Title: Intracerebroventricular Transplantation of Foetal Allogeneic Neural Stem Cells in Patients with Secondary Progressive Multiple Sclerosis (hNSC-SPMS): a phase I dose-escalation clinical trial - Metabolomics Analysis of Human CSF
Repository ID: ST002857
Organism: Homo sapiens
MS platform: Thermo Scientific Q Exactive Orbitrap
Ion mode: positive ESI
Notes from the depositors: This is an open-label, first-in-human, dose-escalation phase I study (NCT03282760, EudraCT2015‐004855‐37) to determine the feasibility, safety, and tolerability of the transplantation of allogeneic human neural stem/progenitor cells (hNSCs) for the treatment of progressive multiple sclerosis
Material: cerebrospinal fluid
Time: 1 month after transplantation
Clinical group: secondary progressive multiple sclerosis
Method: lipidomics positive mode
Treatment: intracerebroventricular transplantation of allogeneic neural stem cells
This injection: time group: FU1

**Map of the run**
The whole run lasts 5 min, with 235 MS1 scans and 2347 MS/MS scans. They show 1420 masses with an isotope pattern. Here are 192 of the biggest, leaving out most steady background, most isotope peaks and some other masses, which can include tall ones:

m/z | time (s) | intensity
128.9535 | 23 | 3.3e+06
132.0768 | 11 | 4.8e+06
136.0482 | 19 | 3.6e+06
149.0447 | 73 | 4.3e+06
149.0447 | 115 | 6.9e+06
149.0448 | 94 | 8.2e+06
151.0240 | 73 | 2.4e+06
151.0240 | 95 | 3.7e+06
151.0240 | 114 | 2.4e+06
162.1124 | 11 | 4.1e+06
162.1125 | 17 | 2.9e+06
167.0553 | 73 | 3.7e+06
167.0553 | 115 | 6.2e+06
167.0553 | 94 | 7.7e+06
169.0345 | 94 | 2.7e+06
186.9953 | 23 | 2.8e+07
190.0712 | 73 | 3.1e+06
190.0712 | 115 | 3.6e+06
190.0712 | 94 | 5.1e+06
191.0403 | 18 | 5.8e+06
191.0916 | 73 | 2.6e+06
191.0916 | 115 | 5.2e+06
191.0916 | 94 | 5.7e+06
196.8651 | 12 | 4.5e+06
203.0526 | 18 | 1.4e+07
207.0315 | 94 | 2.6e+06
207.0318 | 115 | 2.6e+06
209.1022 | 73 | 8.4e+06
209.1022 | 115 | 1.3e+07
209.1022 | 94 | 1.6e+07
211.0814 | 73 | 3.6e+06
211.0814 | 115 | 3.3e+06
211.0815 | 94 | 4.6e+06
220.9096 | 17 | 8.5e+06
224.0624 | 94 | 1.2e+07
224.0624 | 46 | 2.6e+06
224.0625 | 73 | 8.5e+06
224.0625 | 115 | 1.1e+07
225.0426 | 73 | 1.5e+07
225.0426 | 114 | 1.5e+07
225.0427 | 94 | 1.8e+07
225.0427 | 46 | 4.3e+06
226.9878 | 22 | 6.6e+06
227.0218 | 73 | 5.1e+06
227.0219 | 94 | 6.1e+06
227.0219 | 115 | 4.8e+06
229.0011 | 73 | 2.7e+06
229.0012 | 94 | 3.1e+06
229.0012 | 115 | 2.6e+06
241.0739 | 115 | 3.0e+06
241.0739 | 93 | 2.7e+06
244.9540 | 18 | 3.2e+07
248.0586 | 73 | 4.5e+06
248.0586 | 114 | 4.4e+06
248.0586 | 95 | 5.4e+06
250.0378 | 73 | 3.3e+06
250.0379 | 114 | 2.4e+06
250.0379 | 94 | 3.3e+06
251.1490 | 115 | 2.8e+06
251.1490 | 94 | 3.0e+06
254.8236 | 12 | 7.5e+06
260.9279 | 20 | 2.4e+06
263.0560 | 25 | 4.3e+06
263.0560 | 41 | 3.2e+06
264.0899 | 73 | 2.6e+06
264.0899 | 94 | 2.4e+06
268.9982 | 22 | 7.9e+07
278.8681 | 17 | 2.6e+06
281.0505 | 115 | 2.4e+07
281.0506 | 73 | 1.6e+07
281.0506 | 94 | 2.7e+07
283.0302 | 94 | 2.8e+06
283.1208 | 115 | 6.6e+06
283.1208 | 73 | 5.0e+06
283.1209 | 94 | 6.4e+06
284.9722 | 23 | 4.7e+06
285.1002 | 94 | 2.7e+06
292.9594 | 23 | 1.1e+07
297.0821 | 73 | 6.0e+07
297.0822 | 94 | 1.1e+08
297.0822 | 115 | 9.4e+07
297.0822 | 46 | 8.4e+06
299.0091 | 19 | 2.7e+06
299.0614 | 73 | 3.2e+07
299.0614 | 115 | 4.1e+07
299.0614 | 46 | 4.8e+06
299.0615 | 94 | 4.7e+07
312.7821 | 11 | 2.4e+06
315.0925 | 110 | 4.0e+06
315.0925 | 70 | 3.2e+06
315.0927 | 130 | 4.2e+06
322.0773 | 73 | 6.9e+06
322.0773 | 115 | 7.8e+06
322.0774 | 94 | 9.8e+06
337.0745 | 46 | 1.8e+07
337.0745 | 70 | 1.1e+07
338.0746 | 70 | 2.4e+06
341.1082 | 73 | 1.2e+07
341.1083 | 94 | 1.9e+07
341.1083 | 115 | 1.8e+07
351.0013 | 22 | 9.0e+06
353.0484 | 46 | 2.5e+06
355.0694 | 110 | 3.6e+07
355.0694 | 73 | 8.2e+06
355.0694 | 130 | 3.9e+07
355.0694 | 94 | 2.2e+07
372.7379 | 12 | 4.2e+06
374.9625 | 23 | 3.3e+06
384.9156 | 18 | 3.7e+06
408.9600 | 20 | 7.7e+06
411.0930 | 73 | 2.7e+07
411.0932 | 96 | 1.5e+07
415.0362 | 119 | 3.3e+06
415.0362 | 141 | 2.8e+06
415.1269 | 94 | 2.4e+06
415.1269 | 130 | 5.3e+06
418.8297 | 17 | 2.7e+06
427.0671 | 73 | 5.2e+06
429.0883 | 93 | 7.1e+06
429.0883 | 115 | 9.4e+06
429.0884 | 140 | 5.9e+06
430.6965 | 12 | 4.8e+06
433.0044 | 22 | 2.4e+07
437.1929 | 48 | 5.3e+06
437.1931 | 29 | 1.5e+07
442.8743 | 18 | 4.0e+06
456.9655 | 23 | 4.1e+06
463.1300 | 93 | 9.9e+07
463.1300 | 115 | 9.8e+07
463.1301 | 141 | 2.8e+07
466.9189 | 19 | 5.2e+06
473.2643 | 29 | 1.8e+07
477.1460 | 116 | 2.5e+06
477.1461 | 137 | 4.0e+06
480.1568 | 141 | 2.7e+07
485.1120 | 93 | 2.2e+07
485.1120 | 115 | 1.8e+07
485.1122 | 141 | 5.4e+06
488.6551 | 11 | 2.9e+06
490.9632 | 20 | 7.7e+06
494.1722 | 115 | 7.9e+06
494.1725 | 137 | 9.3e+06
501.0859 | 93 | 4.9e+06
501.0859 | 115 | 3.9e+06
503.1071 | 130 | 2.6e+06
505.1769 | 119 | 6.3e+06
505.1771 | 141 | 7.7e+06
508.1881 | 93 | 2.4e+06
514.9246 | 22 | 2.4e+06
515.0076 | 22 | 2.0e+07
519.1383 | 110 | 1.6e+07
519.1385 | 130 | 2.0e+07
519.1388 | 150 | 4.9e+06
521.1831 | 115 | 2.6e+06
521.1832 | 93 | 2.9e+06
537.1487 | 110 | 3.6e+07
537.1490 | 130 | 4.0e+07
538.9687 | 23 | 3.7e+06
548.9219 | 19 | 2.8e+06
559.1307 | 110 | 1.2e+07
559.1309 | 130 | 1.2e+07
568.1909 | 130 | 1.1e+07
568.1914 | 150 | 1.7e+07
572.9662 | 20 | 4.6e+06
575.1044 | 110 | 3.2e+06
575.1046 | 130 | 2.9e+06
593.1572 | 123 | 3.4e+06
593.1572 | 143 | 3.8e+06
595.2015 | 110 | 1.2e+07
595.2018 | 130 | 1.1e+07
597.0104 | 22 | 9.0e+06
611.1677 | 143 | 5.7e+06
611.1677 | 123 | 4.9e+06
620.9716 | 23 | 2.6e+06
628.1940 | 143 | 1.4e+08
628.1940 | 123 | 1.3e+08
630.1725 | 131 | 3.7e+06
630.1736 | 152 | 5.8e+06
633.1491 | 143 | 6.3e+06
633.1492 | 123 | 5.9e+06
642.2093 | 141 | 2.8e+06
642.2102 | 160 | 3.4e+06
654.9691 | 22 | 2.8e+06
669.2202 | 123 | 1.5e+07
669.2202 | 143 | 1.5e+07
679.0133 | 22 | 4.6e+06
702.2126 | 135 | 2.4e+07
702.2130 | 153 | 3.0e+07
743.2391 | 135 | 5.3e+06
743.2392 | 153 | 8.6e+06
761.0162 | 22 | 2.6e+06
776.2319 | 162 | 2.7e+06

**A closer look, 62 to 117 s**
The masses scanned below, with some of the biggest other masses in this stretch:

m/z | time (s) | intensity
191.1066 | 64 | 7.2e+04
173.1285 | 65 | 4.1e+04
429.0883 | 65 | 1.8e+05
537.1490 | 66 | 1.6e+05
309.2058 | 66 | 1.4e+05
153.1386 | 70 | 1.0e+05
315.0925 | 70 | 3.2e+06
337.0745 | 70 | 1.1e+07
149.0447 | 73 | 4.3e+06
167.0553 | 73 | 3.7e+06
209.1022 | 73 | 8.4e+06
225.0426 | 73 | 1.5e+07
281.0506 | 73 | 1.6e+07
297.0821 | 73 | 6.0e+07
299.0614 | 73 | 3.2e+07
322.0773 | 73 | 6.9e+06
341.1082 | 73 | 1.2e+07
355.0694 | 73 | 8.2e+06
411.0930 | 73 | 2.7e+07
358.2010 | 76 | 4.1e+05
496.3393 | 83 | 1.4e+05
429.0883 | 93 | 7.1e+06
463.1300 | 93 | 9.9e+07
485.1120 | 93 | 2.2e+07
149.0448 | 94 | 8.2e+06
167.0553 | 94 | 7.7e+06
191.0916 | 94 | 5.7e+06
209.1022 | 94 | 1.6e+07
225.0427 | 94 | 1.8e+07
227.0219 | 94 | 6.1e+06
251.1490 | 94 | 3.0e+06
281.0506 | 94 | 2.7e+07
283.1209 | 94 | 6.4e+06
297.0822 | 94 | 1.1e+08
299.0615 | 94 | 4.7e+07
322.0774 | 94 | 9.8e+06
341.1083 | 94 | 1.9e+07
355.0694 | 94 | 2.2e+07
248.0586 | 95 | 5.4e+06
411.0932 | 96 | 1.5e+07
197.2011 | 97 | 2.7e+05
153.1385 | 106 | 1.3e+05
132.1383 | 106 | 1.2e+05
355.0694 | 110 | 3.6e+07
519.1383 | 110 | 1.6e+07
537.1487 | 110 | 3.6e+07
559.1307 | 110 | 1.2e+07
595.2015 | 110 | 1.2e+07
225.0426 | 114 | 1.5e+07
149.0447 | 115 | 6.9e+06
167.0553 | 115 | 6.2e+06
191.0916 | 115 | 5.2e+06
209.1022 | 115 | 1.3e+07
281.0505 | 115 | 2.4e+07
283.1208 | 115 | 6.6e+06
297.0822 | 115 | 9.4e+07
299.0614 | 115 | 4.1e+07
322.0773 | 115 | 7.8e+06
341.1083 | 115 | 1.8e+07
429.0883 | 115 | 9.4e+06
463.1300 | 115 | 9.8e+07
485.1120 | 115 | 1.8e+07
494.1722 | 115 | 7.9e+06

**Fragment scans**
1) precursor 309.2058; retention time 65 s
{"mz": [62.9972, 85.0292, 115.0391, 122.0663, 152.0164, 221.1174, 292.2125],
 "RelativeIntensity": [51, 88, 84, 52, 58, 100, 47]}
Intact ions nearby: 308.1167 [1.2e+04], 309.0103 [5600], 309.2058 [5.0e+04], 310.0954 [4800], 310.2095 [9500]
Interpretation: Tentative composition C18H29O4+. Estimated probability 0.85.
Annotated peaks: 221.1174 C13H17O3+ (loss of C5H12O) | 115.0391 C5H7O3+ | 85.0292 C4H5O2+

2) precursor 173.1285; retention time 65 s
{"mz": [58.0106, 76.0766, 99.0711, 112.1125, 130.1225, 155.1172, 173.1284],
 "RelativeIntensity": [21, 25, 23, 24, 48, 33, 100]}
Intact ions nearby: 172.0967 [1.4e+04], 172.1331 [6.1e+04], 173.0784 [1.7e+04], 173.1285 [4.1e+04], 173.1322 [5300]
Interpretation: Ion formula C8H17N2O2+; adduct and structure open. Estimated probability 0.99.
Annotated peaks: 173.1284 C8H17N2O2+ precursor | 155.1172 C8H15N2O+ (loss of H2O) | 130.1225 C7H16NO+ (loss of HNCO) | 112.1125 C7H14N+ (loss of CH3NO2) | 76.0766 C3H10NO+ (loss of C5H7NO)

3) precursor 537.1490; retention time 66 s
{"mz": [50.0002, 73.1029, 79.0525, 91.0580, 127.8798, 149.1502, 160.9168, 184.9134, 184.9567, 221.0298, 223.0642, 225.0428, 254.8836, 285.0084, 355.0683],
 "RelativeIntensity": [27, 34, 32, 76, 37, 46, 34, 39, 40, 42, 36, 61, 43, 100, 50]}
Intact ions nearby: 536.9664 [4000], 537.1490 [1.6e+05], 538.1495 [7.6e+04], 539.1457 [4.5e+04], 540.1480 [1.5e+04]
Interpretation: Reads as siloxane background ion. This scan alone may not settle the call. Estimated probability 0.93.

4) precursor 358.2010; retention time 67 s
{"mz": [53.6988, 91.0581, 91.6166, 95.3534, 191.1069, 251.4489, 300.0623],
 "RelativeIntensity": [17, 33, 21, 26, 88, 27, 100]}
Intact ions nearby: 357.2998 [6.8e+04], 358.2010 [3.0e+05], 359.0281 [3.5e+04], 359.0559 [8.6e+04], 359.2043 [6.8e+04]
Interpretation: Ion formula C21H28NO4+; adduct and structure open. This scan alone may not settle the call. Some main peaks are unassigned, so the spectrum may be mixed.

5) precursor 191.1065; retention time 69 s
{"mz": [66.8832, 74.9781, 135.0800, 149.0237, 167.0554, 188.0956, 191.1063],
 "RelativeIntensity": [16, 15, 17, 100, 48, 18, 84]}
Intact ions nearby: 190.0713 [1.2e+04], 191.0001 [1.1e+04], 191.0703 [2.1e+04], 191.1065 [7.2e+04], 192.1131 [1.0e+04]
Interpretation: Ion formula C12H15O2+; adduct and structure open. Another ion of the same compound would help confirm this. Some main peaks are unassigned, so the spectrum may be mixed.

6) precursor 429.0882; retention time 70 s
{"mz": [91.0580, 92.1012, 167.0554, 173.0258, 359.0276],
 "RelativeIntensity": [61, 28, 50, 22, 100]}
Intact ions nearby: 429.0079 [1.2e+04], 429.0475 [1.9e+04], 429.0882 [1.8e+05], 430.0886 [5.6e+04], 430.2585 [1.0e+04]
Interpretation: Reads as siloxane background ion. This scan alone may not settle the call. Estimated probability 0.93.

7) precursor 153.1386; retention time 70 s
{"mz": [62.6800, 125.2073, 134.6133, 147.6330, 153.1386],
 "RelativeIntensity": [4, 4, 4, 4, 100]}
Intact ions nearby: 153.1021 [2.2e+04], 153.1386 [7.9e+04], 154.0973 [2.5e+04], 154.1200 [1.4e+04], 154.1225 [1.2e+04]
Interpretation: Ion formula C9H17N2+; adduct and structure open. This scan alone may not settle the call.

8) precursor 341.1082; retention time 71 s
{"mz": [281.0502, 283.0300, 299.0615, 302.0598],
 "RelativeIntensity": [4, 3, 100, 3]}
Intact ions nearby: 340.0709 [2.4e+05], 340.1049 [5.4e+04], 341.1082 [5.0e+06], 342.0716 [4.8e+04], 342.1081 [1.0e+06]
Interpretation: Reads as siloxane background ion. Estimated probability 0.95.

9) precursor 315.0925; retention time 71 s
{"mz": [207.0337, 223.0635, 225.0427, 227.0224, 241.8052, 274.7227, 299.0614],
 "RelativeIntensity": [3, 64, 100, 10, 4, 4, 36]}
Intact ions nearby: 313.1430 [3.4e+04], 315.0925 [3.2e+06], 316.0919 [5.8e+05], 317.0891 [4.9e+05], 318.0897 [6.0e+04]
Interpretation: Reads as siloxane background ion. Estimated probability 0.95.

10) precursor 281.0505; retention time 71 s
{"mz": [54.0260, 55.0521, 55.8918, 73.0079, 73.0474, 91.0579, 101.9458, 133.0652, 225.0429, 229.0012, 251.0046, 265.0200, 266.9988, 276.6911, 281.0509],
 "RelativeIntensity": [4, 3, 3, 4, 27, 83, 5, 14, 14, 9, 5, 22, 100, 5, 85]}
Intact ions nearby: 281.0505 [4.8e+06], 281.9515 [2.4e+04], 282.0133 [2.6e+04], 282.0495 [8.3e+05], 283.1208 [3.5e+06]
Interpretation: Reads as siloxane background ion. Estimated probability 0.95.

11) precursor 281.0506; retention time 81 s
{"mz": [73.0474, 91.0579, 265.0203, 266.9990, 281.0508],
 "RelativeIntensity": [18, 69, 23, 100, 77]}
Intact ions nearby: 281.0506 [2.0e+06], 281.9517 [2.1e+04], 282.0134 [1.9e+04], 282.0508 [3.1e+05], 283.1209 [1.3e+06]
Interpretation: Reads as siloxane background ion. Estimated probability 0.95.

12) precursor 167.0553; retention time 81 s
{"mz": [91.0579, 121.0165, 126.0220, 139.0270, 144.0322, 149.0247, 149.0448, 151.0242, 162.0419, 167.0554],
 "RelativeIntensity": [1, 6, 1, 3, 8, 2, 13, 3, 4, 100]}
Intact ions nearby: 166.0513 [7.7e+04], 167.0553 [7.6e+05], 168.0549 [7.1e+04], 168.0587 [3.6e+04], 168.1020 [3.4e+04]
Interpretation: Tentatively Xylonic acid, O=C(O)C(O)C(O)C(O)CO (C5H10O6, [M+H]+).

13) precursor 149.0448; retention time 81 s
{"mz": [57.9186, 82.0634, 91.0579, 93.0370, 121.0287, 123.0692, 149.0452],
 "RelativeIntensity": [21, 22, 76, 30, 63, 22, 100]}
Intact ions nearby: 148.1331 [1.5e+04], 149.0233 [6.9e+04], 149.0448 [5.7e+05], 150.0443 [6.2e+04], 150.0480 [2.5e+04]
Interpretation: Comes out with scan 12, whose fragments include this mass, so it may be a piece broken off in the ion source. Going by this scan only: Ion formula C5H9O5+; adduct and structure open. Another ion of the same compound would help confirm this.

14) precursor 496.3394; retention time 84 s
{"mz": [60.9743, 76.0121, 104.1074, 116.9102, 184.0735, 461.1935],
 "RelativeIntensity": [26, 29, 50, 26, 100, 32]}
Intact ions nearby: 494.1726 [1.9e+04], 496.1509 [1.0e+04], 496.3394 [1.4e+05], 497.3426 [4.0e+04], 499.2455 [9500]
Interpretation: [M+H]+ of LPC 16:0, C24H50NO7P (rule-based lipid annotation). The spectrum gives chain length, not branching or attachment site.
Annotated peaks: 184.0735 C5H15NO4P+ | 104.1074 C5H14NO+

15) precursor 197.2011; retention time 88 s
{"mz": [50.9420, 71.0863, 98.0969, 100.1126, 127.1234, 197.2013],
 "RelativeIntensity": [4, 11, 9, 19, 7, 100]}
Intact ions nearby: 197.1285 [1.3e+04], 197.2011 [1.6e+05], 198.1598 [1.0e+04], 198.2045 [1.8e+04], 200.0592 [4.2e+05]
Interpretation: Ion formula C12H25N2+; adduct and structure open. Estimated probability 0.99.
Annotated peaks: 197.2013 C12H25N2+ precursor | 127.1234 C7H15N2+ (loss of C5H10) | 100.1126 C6H14N+ (loss of C6H11N) | 98.0969 C6H12N+ (loss of C6H13N) | 71.0863 C5H11+

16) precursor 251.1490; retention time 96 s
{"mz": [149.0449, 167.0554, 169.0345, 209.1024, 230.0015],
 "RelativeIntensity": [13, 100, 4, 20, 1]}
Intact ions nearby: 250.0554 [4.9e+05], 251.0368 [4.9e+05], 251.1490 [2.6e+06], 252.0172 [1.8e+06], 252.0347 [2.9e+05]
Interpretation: Precursor loses C3H6 to 209.1024.

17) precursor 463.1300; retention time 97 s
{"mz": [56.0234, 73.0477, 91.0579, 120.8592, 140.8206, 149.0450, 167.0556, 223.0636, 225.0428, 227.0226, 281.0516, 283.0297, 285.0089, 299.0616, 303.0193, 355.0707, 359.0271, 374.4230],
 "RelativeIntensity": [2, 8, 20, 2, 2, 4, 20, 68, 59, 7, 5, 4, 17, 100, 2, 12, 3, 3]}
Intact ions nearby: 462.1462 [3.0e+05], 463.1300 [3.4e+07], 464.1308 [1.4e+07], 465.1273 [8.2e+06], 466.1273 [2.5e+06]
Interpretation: Reads as siloxane background ion. Estimated probability 0.92.

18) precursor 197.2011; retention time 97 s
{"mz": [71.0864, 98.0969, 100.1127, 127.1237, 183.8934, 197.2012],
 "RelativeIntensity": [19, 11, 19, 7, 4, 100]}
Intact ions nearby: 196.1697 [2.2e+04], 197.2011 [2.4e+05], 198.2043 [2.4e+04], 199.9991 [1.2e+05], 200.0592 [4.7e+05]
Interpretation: Ion formula C12H25N2+; adduct and structure open. Estimated probability 0.99.
Annotated peaks: 197.2012 C12H25N2+ precursor | 127.1237 C7H15N2+ (loss of C5H10) | 100.1127 C6H14N+ (loss of C6H11N) | 98.0969 C6H12N+ (loss of C6H13N) | 71.0864 C5H11+

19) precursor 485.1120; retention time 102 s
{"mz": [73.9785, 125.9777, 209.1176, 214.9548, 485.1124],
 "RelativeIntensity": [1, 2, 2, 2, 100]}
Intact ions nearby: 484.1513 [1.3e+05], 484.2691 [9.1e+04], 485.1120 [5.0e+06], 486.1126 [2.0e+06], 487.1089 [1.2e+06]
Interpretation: Ion formula C23H21F3N2NaO3S+; adduct and structure open. Another ion of the same compound would help confirm this. Estimated probability 0.90.
Annotated peaks: 485.1124 C23H21F3N2NaO3S+ precursor | 125.9777 C3H2FNNaS+

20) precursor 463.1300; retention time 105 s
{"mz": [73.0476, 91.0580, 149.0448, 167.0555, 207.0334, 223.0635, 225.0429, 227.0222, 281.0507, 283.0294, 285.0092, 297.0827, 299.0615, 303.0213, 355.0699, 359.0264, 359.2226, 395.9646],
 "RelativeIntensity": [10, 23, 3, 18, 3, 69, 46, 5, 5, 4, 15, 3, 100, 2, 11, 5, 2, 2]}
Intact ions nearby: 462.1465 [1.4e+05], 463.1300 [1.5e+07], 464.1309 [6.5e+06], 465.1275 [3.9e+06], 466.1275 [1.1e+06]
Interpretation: Reads as siloxane background ion. Estimated probability 0.90.

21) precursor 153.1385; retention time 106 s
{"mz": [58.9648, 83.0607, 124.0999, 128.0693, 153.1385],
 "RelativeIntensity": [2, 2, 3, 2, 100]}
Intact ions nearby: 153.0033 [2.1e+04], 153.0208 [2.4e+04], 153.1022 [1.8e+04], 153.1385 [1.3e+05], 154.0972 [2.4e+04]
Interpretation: Ion formula C9H17N2+; adduct and structure open. Estimated probability 0.96.
Annotated peaks: 153.1385 C9H17N2+ precursor | 83.0607 C4H7N2+ (loss of C5H10)

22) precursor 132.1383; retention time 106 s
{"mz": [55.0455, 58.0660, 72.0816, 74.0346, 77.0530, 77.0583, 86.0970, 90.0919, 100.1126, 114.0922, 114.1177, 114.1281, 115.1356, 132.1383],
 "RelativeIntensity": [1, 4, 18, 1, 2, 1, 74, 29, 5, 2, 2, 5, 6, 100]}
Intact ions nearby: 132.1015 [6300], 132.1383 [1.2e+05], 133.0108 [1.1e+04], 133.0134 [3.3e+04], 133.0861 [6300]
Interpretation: Ion formula C7H18NO+; adduct and structure open. Estimated probability 1.00. Class: Organonitrogen compounds.
Annotated peaks: 132.1383 C7H18NO+ precursor | 114.1281 C7H16N+ (loss of H2O) | 100.1126 C6H14N+ (loss of CH4O) | 90.0919 C4H12NO+ (loss of C3H6) | 86.0970 C5H12N+ (loss of C2H6O) | 72.0816 C4H10N+ (loss of C3H8O) | 58.0660 C3H8N+ (loss of C4H10O)

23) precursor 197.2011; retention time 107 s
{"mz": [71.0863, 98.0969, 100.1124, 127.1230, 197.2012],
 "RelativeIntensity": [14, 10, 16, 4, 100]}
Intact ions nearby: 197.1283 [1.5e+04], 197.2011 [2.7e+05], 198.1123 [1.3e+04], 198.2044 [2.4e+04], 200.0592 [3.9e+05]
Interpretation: Ion formula C12H25N2+; adduct and structure open. Estimated probability 0.99.
Annotated peaks: 197.2012 C12H25N2+ precursor | 127.1230 C7H15N2+ (loss of C5H10) | 100.1124 C6H14N+ (loss of C6H11N) | 98.0969 C6H12N+ (loss of C6H13N) | 71.0863 C5H11+

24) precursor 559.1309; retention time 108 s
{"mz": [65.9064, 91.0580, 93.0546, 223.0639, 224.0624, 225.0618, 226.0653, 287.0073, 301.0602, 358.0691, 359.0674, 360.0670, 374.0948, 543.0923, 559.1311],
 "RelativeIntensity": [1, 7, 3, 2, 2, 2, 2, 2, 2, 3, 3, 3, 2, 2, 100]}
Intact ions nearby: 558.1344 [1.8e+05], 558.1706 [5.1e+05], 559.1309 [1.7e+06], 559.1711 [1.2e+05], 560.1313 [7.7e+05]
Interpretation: Candidate ion formulas, none certain: C31H24N2NaO5S+ 0.44.

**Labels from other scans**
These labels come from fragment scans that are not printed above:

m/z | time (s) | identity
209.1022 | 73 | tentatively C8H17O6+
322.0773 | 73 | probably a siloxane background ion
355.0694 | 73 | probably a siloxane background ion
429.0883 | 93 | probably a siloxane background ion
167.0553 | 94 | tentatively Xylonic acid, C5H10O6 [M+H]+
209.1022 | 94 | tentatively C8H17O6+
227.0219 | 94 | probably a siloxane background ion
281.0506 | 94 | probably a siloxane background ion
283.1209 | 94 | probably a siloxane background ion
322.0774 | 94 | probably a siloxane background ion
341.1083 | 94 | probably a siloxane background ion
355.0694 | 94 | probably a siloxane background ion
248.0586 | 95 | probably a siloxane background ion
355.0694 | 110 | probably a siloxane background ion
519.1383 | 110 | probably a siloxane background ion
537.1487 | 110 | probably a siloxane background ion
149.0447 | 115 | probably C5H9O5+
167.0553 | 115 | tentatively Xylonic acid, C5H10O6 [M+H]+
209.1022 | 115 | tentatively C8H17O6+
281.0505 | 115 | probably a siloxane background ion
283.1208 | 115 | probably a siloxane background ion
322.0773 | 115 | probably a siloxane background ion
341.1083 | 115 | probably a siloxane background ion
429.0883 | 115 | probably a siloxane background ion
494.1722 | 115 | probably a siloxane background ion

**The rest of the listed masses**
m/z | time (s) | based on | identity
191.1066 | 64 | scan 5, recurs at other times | probably C12H15O2+ (the spectrum may be mixed) (perhaps background, or a peak's tail)
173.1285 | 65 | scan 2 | C8H17N2O2+
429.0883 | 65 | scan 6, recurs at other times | probably a siloxane background ion (perhaps background, or a peak's tail)
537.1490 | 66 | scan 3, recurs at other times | probably a siloxane background ion (perhaps background, or a peak's tail)
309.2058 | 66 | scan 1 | tentatively C18H29O4+
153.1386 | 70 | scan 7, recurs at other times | probably C9H17N2+ (perhaps background, or a peak's tail)
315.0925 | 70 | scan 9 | probably a siloxane background ion
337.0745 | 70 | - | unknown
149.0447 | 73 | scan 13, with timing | C5H9O5+, probably an in-source fragment of the molecule that gives 167.0553 (tentatively Xylonic acid)
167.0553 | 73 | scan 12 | tentatively Xylonic acid, C5H10O6 [M+H]+
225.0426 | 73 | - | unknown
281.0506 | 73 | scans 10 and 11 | probably a siloxane background ion
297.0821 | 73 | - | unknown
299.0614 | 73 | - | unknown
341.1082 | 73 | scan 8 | probably a siloxane background ion
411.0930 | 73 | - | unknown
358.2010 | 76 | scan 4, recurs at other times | probably C21H28NO4+ (the spectrum may be mixed) (perhaps background, or a peak's tail)
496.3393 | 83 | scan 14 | LPC 16:0, C24H50NO7P [M+H]+
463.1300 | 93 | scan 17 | probably a siloxane background ion
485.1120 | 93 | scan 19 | probably C23H21F3N2NaO3S+
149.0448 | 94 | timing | probably [M+H-H2O]+ of the molecule that gives 167.0553 (tentatively Xylonic acid)
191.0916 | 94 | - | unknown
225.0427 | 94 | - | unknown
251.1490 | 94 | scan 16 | unknown
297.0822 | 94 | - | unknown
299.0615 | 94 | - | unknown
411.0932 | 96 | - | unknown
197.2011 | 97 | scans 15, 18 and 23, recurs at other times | C12H25N2+ (perhaps background, or a peak's tail)
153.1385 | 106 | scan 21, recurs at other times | C9H17N2+ (perhaps background, or a peak's tail)
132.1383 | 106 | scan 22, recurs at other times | C7H18NO+ (perhaps background, or a peak's tail)
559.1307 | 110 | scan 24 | unknown
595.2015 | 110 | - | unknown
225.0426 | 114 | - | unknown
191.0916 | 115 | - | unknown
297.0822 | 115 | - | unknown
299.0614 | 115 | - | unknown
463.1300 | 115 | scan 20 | probably a siloxane background ion
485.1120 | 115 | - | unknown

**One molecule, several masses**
- At 73 s, 2 masses probably come from one molecule, tentatively Xylonic acid (C5H10O6): 167.0553 [M+H]+ and 149.0447 fragment.
- At 94 s, 2 masses probably come from one molecule, tentatively Xylonic acid (C5H10O6): 167.0553 [M+H]+ and 149.0448 [M+H-H2O]+.